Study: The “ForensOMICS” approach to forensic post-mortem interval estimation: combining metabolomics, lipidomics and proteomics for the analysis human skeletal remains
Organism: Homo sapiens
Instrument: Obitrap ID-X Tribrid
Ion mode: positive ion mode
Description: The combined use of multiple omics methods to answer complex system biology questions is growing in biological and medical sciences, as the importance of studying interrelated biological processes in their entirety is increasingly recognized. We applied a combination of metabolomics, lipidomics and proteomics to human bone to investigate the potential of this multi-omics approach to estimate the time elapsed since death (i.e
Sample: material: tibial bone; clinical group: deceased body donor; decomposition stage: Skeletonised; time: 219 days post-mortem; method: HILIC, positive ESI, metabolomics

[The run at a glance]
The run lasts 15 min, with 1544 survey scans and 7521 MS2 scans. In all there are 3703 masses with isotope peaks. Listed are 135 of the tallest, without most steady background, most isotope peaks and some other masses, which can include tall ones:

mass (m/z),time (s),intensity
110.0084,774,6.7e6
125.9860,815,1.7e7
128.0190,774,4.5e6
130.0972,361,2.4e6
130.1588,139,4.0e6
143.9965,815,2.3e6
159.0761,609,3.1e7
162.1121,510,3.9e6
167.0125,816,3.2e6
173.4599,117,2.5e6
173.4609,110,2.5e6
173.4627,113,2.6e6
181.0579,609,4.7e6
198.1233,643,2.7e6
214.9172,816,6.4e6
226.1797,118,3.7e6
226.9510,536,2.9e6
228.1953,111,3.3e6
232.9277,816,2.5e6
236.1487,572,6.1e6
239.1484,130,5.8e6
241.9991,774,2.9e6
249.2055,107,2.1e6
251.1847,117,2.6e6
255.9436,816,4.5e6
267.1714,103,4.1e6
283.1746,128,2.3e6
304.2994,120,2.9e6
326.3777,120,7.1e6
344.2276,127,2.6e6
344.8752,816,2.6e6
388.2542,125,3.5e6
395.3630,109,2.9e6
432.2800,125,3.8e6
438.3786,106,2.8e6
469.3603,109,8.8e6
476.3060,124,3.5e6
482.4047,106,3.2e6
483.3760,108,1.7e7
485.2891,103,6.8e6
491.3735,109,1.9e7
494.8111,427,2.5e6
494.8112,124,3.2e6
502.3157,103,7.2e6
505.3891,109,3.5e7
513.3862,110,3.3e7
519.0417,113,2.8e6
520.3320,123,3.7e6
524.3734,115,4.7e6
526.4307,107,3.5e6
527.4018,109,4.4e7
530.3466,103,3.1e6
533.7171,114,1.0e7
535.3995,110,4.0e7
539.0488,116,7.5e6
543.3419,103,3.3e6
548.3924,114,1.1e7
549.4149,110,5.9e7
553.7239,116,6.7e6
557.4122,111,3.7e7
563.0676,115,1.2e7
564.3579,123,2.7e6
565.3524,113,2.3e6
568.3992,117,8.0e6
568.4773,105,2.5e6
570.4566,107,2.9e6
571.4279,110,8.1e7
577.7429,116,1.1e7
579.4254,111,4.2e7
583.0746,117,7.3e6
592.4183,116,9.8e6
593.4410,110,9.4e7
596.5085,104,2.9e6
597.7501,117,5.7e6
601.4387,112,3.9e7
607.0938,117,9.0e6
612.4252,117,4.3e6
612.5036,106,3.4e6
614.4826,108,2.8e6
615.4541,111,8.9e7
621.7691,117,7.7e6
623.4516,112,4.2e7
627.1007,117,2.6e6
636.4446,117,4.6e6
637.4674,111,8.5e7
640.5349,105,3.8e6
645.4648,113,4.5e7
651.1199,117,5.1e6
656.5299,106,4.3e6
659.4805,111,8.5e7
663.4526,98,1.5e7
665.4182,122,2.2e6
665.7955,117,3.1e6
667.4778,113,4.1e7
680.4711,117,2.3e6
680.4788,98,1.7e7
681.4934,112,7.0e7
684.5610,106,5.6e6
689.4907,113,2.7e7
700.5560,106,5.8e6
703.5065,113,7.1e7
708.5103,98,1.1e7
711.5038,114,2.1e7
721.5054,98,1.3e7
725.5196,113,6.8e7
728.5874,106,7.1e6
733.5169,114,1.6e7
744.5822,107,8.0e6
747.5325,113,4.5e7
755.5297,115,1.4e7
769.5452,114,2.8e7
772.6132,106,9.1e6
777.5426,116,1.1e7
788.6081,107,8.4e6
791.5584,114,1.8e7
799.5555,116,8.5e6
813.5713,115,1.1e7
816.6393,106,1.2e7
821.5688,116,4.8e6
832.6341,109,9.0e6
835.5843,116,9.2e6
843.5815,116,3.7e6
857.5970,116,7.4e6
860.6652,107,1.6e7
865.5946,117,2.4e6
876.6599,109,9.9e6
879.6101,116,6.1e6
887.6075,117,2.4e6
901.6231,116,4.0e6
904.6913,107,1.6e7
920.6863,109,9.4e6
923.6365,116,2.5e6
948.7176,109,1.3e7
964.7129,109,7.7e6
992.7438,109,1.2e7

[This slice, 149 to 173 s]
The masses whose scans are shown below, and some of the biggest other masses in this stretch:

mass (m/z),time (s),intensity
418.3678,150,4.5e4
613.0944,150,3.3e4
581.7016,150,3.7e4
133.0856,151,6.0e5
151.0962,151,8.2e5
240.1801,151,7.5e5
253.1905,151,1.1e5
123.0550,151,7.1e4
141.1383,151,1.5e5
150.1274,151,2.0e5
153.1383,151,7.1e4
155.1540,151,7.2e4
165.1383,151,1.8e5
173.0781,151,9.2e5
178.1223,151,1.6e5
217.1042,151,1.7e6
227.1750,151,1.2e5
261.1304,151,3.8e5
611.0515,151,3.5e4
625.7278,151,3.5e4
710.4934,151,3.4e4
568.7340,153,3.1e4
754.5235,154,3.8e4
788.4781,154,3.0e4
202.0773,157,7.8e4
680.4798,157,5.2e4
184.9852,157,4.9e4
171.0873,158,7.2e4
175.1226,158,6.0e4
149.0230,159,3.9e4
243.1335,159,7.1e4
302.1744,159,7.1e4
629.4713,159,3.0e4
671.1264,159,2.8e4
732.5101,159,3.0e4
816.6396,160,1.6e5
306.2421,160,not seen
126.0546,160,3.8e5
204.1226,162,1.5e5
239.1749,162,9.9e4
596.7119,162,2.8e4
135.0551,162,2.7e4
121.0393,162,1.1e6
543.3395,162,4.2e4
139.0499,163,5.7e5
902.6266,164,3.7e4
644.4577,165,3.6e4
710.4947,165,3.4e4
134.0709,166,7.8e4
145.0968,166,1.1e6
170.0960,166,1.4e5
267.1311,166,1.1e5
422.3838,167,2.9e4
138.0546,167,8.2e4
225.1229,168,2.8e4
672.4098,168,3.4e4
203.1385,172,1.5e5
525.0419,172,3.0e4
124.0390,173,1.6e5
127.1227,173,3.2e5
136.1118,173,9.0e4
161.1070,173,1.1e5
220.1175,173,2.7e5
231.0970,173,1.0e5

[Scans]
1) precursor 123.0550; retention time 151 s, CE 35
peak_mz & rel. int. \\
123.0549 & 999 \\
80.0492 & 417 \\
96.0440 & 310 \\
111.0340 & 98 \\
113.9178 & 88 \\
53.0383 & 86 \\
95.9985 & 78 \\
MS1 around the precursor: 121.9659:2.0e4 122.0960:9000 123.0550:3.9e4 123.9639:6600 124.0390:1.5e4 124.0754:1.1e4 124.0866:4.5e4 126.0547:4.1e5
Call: [M+H]+ of C6H6N2O, probably Nicotinamide, NC(=O)c1cccnc1. Confidence 0.85. Likely class: Pyridines and derivatives.
Peaks: m/z 53.0383 C4H5+ loss of C2H2N2O; m/z 80.0492 C5H6N+ loss of HNCO; m/z 96.0440 C5H6NO+ loss of HCN; m/z 123.0549 C6H7N2O+ precursor
Structure candidates for C6H6N2O [M+H]+, most likely first: Nicotinamide, NC(=O)c1cccnc1 85%; Isonicotinamide, NC(=O)c1ccncc1 4%; something else 11%

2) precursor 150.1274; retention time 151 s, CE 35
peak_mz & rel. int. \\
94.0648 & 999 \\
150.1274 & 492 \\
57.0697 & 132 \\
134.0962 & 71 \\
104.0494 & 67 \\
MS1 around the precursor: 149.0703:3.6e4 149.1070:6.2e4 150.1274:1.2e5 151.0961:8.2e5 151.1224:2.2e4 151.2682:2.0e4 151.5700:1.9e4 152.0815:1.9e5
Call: Ion formula C10H16N+; adduct and structure open. Confidence 0.99.
Peaks: m/z 57.0697 C4H9+ loss of C6H7N; m/z 94.0648 C6H8N+ loss of C4H8; m/z 134.0962 C9H12N+ loss of CH4; m/z 150.1274 C10H16N+ precursor

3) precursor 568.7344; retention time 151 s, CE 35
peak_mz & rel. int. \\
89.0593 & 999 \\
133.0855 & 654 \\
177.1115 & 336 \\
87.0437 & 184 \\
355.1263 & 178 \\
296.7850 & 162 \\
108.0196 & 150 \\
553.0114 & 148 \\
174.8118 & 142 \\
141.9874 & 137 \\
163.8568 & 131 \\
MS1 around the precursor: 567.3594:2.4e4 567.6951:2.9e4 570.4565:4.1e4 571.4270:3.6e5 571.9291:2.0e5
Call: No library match. No confident formula.

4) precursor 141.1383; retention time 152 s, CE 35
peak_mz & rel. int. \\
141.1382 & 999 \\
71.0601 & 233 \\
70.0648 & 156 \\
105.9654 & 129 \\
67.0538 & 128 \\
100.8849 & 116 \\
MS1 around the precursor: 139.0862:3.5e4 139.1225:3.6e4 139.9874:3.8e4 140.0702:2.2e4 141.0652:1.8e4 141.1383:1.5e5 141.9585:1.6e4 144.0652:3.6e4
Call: Ion C8H17N2+, likely [M+H]+ of C8H16N2; structure open. Confidence 0.79.
Peaks: m/z 67.0538 C5H7+ loss of C3H10N2; m/z 70.0648 C4H8N+ loss of C4H9N; m/z 71.0601 C3H7N2+ loss of C5H10; m/z 141.1382 C8H17N2+ precursor
Structure candidates for C8H16N2 [M+H]+, most likely first: 1,2,3,5,6,7,8,9-octahydropyrazolo[1,2-a]diazepine, C1CCN2CCCN2CC1 18%; N-ethyl-N'-pentan-3-ylmethanediimine, CCN=C=NC(CC)CC 7%; N-[(E)-butan-2-ylideneamino]but-3-en-2-amine, C=CC(C)NN=C(C)CC 6%; something else 69%

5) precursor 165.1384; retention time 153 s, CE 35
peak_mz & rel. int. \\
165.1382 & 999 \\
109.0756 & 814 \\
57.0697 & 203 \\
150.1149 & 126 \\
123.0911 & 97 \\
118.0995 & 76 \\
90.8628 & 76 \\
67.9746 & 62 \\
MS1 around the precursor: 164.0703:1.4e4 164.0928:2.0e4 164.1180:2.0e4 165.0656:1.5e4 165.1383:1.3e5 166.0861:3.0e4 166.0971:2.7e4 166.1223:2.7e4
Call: Ion C10H17N2+, likely [M+H]+ of C10H16N2; structure open. Confidence 0.85.
Peaks: m/z 57.0697 C4H9+; m/z 109.0756 C6H9N2+ loss of C4H8; m/z 123.0911 C7H11N2+ loss of C3H6; m/z 150.1149 C9H14N2+•; m/z 165.1382 C10H17N2+ precursor

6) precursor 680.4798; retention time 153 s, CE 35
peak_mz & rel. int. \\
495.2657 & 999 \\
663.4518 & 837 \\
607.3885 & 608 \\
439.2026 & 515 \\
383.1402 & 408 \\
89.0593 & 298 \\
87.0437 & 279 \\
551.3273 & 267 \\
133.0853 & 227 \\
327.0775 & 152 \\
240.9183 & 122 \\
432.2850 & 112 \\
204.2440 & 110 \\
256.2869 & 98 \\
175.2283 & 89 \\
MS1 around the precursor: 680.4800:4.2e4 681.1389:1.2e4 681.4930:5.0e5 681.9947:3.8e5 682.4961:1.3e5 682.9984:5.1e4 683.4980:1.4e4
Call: Ion C42H67NO4P+, likely [M+NH4]+ of C42H63O4P; structure open. Confidence 0.87. Likely class: Organic phosphoric acids and derivatives.
Peaks: m/z 327.0775 C18H16O4P+; m/z 383.1402 C22H24O4P+; m/z 439.2026 C26H32O4P+; m/z 495.2657 C30H40O4P+; m/z 551.3273 C34H48O4P+; m/z 607.3885 C38H56O4P+ loss of C4H11N; m/z 663.4518 C42H64O4P+ loss of NH3

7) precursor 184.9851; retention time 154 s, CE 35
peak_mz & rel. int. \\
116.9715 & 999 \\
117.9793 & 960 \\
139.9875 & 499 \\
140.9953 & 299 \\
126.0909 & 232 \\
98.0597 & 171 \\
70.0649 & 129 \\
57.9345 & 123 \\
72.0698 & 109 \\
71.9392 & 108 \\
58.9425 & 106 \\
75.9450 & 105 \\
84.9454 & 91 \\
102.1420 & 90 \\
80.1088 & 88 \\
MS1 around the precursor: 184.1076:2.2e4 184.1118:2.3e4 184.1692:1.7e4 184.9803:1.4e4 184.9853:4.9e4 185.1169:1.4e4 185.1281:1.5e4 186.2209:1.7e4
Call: Likely inorganic or metal-containing ion. Confidence 0.80.

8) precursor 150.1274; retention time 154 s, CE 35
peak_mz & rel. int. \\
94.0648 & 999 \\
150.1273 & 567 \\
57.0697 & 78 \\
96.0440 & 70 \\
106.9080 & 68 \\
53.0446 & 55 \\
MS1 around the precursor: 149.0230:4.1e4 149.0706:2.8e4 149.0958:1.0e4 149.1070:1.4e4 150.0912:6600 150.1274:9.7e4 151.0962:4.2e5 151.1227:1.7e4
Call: Ion formula C10H16N+; adduct and structure open. Confidence 0.99.
Peaks: m/z 57.0697 C4H9+ loss of C6H7N; m/z 94.0648 C6H8N+ loss of C4H8; m/z 150.1273 C10H16N+ precursor

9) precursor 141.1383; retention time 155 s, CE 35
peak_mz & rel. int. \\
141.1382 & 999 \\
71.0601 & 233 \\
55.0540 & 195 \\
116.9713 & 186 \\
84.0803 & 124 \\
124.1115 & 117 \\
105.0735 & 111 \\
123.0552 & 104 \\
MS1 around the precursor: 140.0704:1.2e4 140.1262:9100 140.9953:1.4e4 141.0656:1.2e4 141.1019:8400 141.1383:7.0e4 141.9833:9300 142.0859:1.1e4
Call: Ion formula C8H17N2+; adduct and structure open. Confidence 0.95.
Peaks: m/z 55.0540 C4H7+ loss of C4H10N2; m/z 71.0601 C3H7N2+ loss of C5H10; m/z 84.0803 C5H10N+ loss of C3H7N; m/z 124.1115 C8H14N+ loss of NH3; m/z 141.1382 C8H17N2+ precursor
Structure candidates for C8H16N2 [M+H]+, most likely first: 3,4,5,6-Tetrahydro-3,3,6,6-tetramethylpyridazine, CC1(C)CCC(C)(C)N=N1 14%; 3-pentan-2-yliminoprop-1-en-1-amine, CCCC(C)N=CC=CN 6%; 4,4-dimethylcyclohexene-1,2-diamine, CC1(C)CCC(N)=C(N)C1 4%; something else 76%

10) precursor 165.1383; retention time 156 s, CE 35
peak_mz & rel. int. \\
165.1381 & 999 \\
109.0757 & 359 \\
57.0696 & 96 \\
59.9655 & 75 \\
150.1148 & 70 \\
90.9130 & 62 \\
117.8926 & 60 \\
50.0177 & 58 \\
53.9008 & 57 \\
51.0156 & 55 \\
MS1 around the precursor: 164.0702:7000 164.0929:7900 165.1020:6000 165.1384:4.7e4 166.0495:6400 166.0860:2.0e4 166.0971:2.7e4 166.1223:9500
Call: Ion C10H17N2+, likely [M+H]+ of C10H16N2; structure open. Confidence 0.75.
Peaks: m/z 57.0696 C4H9+; m/z 109.0757 C6H9N2+ loss of C4H8; m/z 150.1148 C9H14N2+•; m/z 165.1381 C10H17N2+ precursor
Structure candidates for C10H16N2 [M+H]+, most likely first: 4-tert-butylbenzene-1,2-diamine, CC(C)(C)c1ccc(N)c(N)c1 14%; N-methyl-N-(2-methylpropyl)pyridin-2-amine, CC(C)CN(C)c1ccccn1 7%; N-(pyridin-2-ylmethyl)butan-1-amine, CCCCNCc1ccccn1 5%; something else 74%

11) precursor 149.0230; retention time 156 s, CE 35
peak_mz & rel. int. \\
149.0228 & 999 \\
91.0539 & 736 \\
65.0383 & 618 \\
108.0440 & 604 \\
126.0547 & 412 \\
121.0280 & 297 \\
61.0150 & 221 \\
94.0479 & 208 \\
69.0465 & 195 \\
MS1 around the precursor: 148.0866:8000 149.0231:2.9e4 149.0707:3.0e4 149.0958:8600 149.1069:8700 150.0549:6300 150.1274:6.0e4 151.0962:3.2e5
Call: Tentative composition C8H5O3+. Possibly formed in the source. The spectrum may be mixed.

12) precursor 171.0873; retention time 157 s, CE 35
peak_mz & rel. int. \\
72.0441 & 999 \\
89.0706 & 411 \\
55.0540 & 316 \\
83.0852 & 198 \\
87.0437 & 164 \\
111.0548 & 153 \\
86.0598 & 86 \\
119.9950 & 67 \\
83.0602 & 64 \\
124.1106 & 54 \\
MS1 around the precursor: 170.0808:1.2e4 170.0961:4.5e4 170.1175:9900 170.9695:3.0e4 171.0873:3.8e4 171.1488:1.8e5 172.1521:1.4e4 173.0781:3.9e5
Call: Ion formula C6H11N4O2+; adduct and structure open. Confidence 0.95.
Peaks: m/z 55.0540 C4H7+; m/z 72.0441 C3H6NO+ loss of C3H5N3O; m/z 83.0602 C4H7N2+ loss of C2H4N2O2; m/z 86.0598 C4H8NO+ loss of C2H3N3O; m/z 87.0437 C4H7O2+ loss of C2H4N4; m/z 89.0706 C3H9N2O+ loss of C3H2N2O; m/z 111.0548 C5H7N2O+ loss of CH4N2O

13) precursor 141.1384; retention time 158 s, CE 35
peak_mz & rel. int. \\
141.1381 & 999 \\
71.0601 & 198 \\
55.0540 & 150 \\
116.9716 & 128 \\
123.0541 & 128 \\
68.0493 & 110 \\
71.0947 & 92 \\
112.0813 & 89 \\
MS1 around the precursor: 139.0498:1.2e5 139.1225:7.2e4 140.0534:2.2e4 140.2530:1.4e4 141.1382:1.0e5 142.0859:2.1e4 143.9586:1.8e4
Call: Ion formula C8H17N2+; adduct and structure open. Confidence 0.95.
Peaks: m/z 55.0540 C4H7+ loss of C4H10N2; m/z 68.0493 C4H6N+ loss of C4H11N; m/z 71.0601 C3H7N2+ loss of C5H10; m/z 141.1381 C8H17N2+ precursor
Structure candidates for C8H16N2 [M+H]+, most likely first: 3,4,5,6-Tetrahydro-3,3,6,6-tetramethylpyridazine, CC1(C)CCC(C)(C)N=N1 20%; 2-[(E)-pent-3-en-2-yl]imidazolidine, CC=CC(C)C1NCCN1 4%; something else 76%

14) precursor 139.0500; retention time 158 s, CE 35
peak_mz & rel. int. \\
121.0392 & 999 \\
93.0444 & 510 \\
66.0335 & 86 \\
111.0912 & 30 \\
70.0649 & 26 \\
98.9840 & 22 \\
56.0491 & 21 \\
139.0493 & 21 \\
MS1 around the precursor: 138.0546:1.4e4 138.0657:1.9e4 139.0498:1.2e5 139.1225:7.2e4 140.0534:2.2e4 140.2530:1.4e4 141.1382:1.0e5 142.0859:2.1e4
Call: [M+H]+ of C6H6N2O2; probably Urocanic acid, O=C(O)C=Cc1cnc[nH]1 or a near isomer. Confidence 0.73. Likely class: Azoles.
Peaks: m/z 66.0335 C4H4N+ loss of C2H3NO2; m/z 93.0444 C5H5N2+ loss of CH2O2; m/z 121.0392 C6H5N2O+ loss of H2O; m/z 139.0493 C6H7N2O2+ precursor
Structure candidates for C6H6N2O2 [M+H]+, most likely first: Urocanic acid, O=C(O)C=Cc1cnc[nH]1 39%; something else 61%

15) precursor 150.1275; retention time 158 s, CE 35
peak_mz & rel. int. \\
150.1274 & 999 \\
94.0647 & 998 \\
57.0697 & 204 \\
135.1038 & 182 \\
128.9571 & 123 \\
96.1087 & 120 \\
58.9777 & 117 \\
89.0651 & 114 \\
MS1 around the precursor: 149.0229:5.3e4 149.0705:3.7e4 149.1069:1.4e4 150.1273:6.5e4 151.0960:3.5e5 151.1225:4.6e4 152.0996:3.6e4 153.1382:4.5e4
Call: Ion formula C10H16N+; adduct and structure open. Confidence 0.97.
Peaks: m/z 57.0697 C4H9+ loss of C6H7N; m/z 94.0647 C6H8N+ loss of C4H8; m/z 135.1038 C9H13N+•; m/z 150.1274 C10H16N+ precursor

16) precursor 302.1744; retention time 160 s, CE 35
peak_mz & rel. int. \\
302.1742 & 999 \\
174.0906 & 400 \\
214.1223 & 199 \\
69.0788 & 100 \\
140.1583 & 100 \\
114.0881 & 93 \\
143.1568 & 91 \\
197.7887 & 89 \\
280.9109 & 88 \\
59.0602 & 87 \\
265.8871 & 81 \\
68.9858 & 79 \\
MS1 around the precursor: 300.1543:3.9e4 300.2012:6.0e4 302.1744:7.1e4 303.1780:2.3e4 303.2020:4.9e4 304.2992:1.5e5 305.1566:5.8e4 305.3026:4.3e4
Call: Tentative composition C18H24NO3+.

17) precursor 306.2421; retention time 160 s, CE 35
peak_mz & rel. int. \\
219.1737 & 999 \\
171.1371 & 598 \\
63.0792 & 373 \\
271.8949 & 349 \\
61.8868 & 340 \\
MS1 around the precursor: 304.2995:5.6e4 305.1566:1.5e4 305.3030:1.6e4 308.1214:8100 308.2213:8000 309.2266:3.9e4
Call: Ion formula C19H32NO2+; adduct and structure open. Confidence 0.99. Likely class: Benzene and substituted derivatives.
Peaks: m/z 171.1371 C10H19O2+; m/z 219.1737 C15H23O+ loss of C4H9NO

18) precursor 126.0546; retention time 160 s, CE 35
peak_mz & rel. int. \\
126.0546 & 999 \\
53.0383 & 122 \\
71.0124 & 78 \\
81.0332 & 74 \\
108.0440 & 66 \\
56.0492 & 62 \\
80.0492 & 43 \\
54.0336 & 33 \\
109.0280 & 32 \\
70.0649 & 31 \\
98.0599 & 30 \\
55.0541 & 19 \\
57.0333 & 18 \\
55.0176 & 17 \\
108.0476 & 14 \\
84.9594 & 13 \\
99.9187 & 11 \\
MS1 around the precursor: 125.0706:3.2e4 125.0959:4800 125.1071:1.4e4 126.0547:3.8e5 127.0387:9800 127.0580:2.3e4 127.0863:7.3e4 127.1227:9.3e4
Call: Ion formula C6H8NO2+; adduct and structure open. Confidence 1.00.
Peaks: m/z 53.0383 C4H5+ loss of C2H3NO2; m/z 54.0336 C3H4N+ loss of C3H4O2; m/z 55.0176 C3H3O+ loss of C3H5NO; m/z 55.0541 C4H7+ loss of C2HNO2; m/z 56.0492 C3H6N+ loss of C3H2O2; m/z 57.0333 C3H5O+ loss of C3H3NO; m/z 70.0649 C4H8N+ loss of C2O2; m/z 71.0124 C3H3O2+ loss of C3H5N; m/z 80.0492 C5H6N+ loss of CH2O2; m/z 81.0332 C5H5O+ loss of CH3NO; m/z 98.0599 C5H8NO+ loss of CO; m/z 108.0440 C6H6NO+ loss of H2O; m/z 109.0280 C6H5O2+ loss of NH3; m/z 126.0546 C6H8NO2+ precursor

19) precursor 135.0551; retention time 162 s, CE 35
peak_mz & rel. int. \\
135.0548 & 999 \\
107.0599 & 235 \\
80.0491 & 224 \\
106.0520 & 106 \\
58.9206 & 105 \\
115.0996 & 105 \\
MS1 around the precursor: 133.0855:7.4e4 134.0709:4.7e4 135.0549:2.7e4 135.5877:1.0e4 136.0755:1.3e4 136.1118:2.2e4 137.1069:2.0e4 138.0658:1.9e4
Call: Ion C7H7N2O+, likely [M+H]+ of C7H6N2O; structure open. Confidence 0.85.
Peaks: m/z 80.0491 C5H6N+ loss of C2HNO; m/z 106.0520 C6H6N2+•; m/z 107.0599 C6H7N2+ loss of CO; m/z 135.0548 C7H7N2O+ precursor

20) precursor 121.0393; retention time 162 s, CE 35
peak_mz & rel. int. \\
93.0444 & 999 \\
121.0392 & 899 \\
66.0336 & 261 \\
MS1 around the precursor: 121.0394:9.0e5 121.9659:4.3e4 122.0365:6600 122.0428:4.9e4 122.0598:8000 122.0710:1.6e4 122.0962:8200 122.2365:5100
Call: Appears at about the same time as scan 14, and the two masses fit one molecule, C6H6N2O2, as [M+H]+ there and [M+H-H2O]+ here. So this ion is probably C6H5N2O+.
Peaks: m/z 66.0336 C4H4N+ loss of C2HNO; m/z 93.0444 C5H5N2+ loss of CO; m/z 121.0392 C6H5N2O+ precursor

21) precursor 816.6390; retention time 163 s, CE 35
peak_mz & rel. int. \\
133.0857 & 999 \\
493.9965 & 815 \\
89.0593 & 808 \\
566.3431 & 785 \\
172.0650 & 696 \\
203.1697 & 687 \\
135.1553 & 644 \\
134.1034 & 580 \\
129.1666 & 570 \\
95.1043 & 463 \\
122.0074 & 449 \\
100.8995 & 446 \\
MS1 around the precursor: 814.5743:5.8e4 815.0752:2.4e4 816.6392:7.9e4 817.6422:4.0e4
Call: Tentative composition C42H90NO13+. Some main peaks are unassigned, so the spectrum may be mixed.

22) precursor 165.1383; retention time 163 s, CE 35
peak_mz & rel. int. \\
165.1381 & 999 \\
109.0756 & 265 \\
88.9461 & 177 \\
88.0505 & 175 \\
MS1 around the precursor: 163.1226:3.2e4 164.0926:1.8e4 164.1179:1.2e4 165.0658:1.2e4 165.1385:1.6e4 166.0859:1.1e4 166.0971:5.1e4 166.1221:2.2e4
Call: Ion C10H17N2+, likely [M+H]+ of C10H16N2; structure open.

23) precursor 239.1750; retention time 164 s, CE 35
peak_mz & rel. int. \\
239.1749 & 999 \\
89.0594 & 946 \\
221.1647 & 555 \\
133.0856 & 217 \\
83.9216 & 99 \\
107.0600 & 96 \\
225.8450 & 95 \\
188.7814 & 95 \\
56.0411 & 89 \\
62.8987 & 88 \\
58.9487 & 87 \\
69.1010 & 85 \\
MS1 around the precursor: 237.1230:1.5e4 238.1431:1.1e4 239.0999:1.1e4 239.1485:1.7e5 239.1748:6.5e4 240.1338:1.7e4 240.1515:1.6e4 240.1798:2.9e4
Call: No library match. No confident formula. Mass differences fit H2O to 221.1647. The spectrum may be mixed.

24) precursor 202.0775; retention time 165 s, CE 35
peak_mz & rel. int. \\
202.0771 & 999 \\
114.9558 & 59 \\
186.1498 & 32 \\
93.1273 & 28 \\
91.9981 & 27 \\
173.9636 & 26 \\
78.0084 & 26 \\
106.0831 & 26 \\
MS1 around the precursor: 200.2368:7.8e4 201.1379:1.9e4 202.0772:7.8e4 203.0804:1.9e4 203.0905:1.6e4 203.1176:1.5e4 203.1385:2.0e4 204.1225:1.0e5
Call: Likely inorganic or metal-containing ion. This scan alone may not settle the call. Confidence 0.78.

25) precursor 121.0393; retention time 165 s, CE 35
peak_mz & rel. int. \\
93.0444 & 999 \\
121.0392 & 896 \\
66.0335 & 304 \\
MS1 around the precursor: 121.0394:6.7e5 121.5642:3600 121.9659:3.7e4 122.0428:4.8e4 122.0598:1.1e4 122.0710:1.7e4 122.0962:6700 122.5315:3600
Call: Appears at about the same time as scan 14, and the two masses fit one molecule, C6H6N2O2, as [M+H]+ there and [M+H-H2O]+ here. That would make the ion C6H5N2O+.
Peaks: m/z 66.0335 C4H4N+ loss of C2HNO; m/z 93.0444 C5H5N2+ loss of CO; m/z 121.0392 C6H5N2O+ precursor

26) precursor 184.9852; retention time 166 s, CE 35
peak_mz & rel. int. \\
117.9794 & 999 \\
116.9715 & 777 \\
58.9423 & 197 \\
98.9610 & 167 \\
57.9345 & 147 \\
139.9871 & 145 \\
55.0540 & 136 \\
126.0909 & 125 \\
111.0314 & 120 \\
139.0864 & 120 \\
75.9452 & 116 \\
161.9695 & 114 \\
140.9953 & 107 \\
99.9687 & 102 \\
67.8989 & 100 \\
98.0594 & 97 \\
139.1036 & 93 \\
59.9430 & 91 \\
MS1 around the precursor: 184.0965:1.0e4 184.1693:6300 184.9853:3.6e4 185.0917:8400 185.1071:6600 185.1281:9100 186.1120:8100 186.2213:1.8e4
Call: Likely inorganic or metal-containing ion. Confidence 0.80.

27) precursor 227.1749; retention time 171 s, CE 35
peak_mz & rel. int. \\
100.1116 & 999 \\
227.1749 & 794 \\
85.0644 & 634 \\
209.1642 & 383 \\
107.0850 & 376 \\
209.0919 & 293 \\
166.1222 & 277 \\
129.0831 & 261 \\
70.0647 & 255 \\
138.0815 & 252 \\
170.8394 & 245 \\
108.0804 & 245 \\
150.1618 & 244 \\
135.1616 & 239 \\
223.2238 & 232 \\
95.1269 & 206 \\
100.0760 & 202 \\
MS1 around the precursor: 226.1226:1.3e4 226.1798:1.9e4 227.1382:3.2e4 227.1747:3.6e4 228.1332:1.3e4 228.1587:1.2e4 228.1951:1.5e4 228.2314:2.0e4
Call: Ion formula C12H23N2O2+; adduct and structure open. Confidence 0.95.
Peaks: m/z 70.0647 C4H8N+; m/z 85.0644 C5H9O+; m/z 100.0760 C5H10NO+; m/z 100.1116 C6H14N+; m/z 107.0850 C8H11+; m/z 108.0804 C7H10N+; m/z 166.1222 C10H16NO+ loss of C2H7NO; m/z 209.1642 C12H21N2O+ loss of H2O; m/z 227.1749 C12H23N2O2+ precursor

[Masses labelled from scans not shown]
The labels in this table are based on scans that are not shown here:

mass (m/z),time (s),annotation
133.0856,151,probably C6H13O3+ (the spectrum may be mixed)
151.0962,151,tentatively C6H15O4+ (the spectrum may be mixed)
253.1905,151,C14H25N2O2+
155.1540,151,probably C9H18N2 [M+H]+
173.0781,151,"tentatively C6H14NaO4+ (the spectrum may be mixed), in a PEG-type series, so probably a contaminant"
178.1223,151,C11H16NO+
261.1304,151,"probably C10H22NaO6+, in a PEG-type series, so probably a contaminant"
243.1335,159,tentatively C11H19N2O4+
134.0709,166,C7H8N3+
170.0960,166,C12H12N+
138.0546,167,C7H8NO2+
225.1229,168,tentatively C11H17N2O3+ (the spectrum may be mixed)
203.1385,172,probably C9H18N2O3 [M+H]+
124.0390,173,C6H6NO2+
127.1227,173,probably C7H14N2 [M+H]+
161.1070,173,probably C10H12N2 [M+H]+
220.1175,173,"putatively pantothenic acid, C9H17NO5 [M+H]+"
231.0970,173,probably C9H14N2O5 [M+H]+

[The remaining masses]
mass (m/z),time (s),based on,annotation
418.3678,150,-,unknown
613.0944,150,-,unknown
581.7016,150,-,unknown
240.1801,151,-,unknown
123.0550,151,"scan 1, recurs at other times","likely Nicotinamide, C6H6N2O [M+H]+ (perhaps background, or a peak's tail)"
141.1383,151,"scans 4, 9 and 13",probably C8H16N2 [M+H]+
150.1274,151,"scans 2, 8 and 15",C10H16N+
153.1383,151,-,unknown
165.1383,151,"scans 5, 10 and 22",probably C10H16N2 [M+H]+
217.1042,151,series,"likely a PEG-type polymer or detergent, one of a series with steps of C2H4O"
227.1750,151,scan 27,C12H23N2O2+
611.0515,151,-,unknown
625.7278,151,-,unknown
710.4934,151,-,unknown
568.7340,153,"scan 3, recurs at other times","unknown (perhaps background, or a peak's tail)"
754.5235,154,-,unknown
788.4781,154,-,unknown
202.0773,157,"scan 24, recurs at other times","probably an inorganic or metal-containing ion (perhaps background, or a peak's tail)"
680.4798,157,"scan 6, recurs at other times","probably C42H63O4P [M+NH4]+ (perhaps background, or a peak's tail)"
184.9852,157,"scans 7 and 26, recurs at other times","probably an inorganic or metal-containing ion (perhaps background, or a peak's tail)"
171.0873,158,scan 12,C6H11N4O2+
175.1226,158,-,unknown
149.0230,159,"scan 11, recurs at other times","tentatively C8H5O3+ (the spectrum may be mixed) (perhaps background, or a peak's tail)"
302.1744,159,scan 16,tentatively C18H24NO3+
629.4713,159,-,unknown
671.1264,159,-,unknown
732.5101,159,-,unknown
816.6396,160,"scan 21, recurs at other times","tentatively C42H90NO13+ (the spectrum may be mixed) (perhaps background, or a peak's tail)"
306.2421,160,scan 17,"C19H32NO2+ (not in the survey scan, so doubtful)"
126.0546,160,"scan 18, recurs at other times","C6H8NO2+ (perhaps background, or a peak's tail)"
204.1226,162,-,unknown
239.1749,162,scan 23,unknown
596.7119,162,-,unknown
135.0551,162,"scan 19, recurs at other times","probably C7H6N2O [M+H]+ (perhaps background, or a peak's tail)"
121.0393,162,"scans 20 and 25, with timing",probably [M+H-H2O]+ of the molecule that gives 139.0499 (likely Urocanic acid or an isomer)
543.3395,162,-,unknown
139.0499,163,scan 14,"likely Urocanic acid or an isomer, C6H6N2O2 [M+H]+"
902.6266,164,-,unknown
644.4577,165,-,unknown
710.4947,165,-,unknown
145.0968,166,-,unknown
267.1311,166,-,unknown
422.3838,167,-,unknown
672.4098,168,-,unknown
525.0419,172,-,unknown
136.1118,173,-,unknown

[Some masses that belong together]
- At 163 s, 2 masses probably come from one molecule, likely Urocanic acid or an isomer (C6H6N2O2): 139.0499 [M+H]+ and 121.0393 [M+H-H2O]+.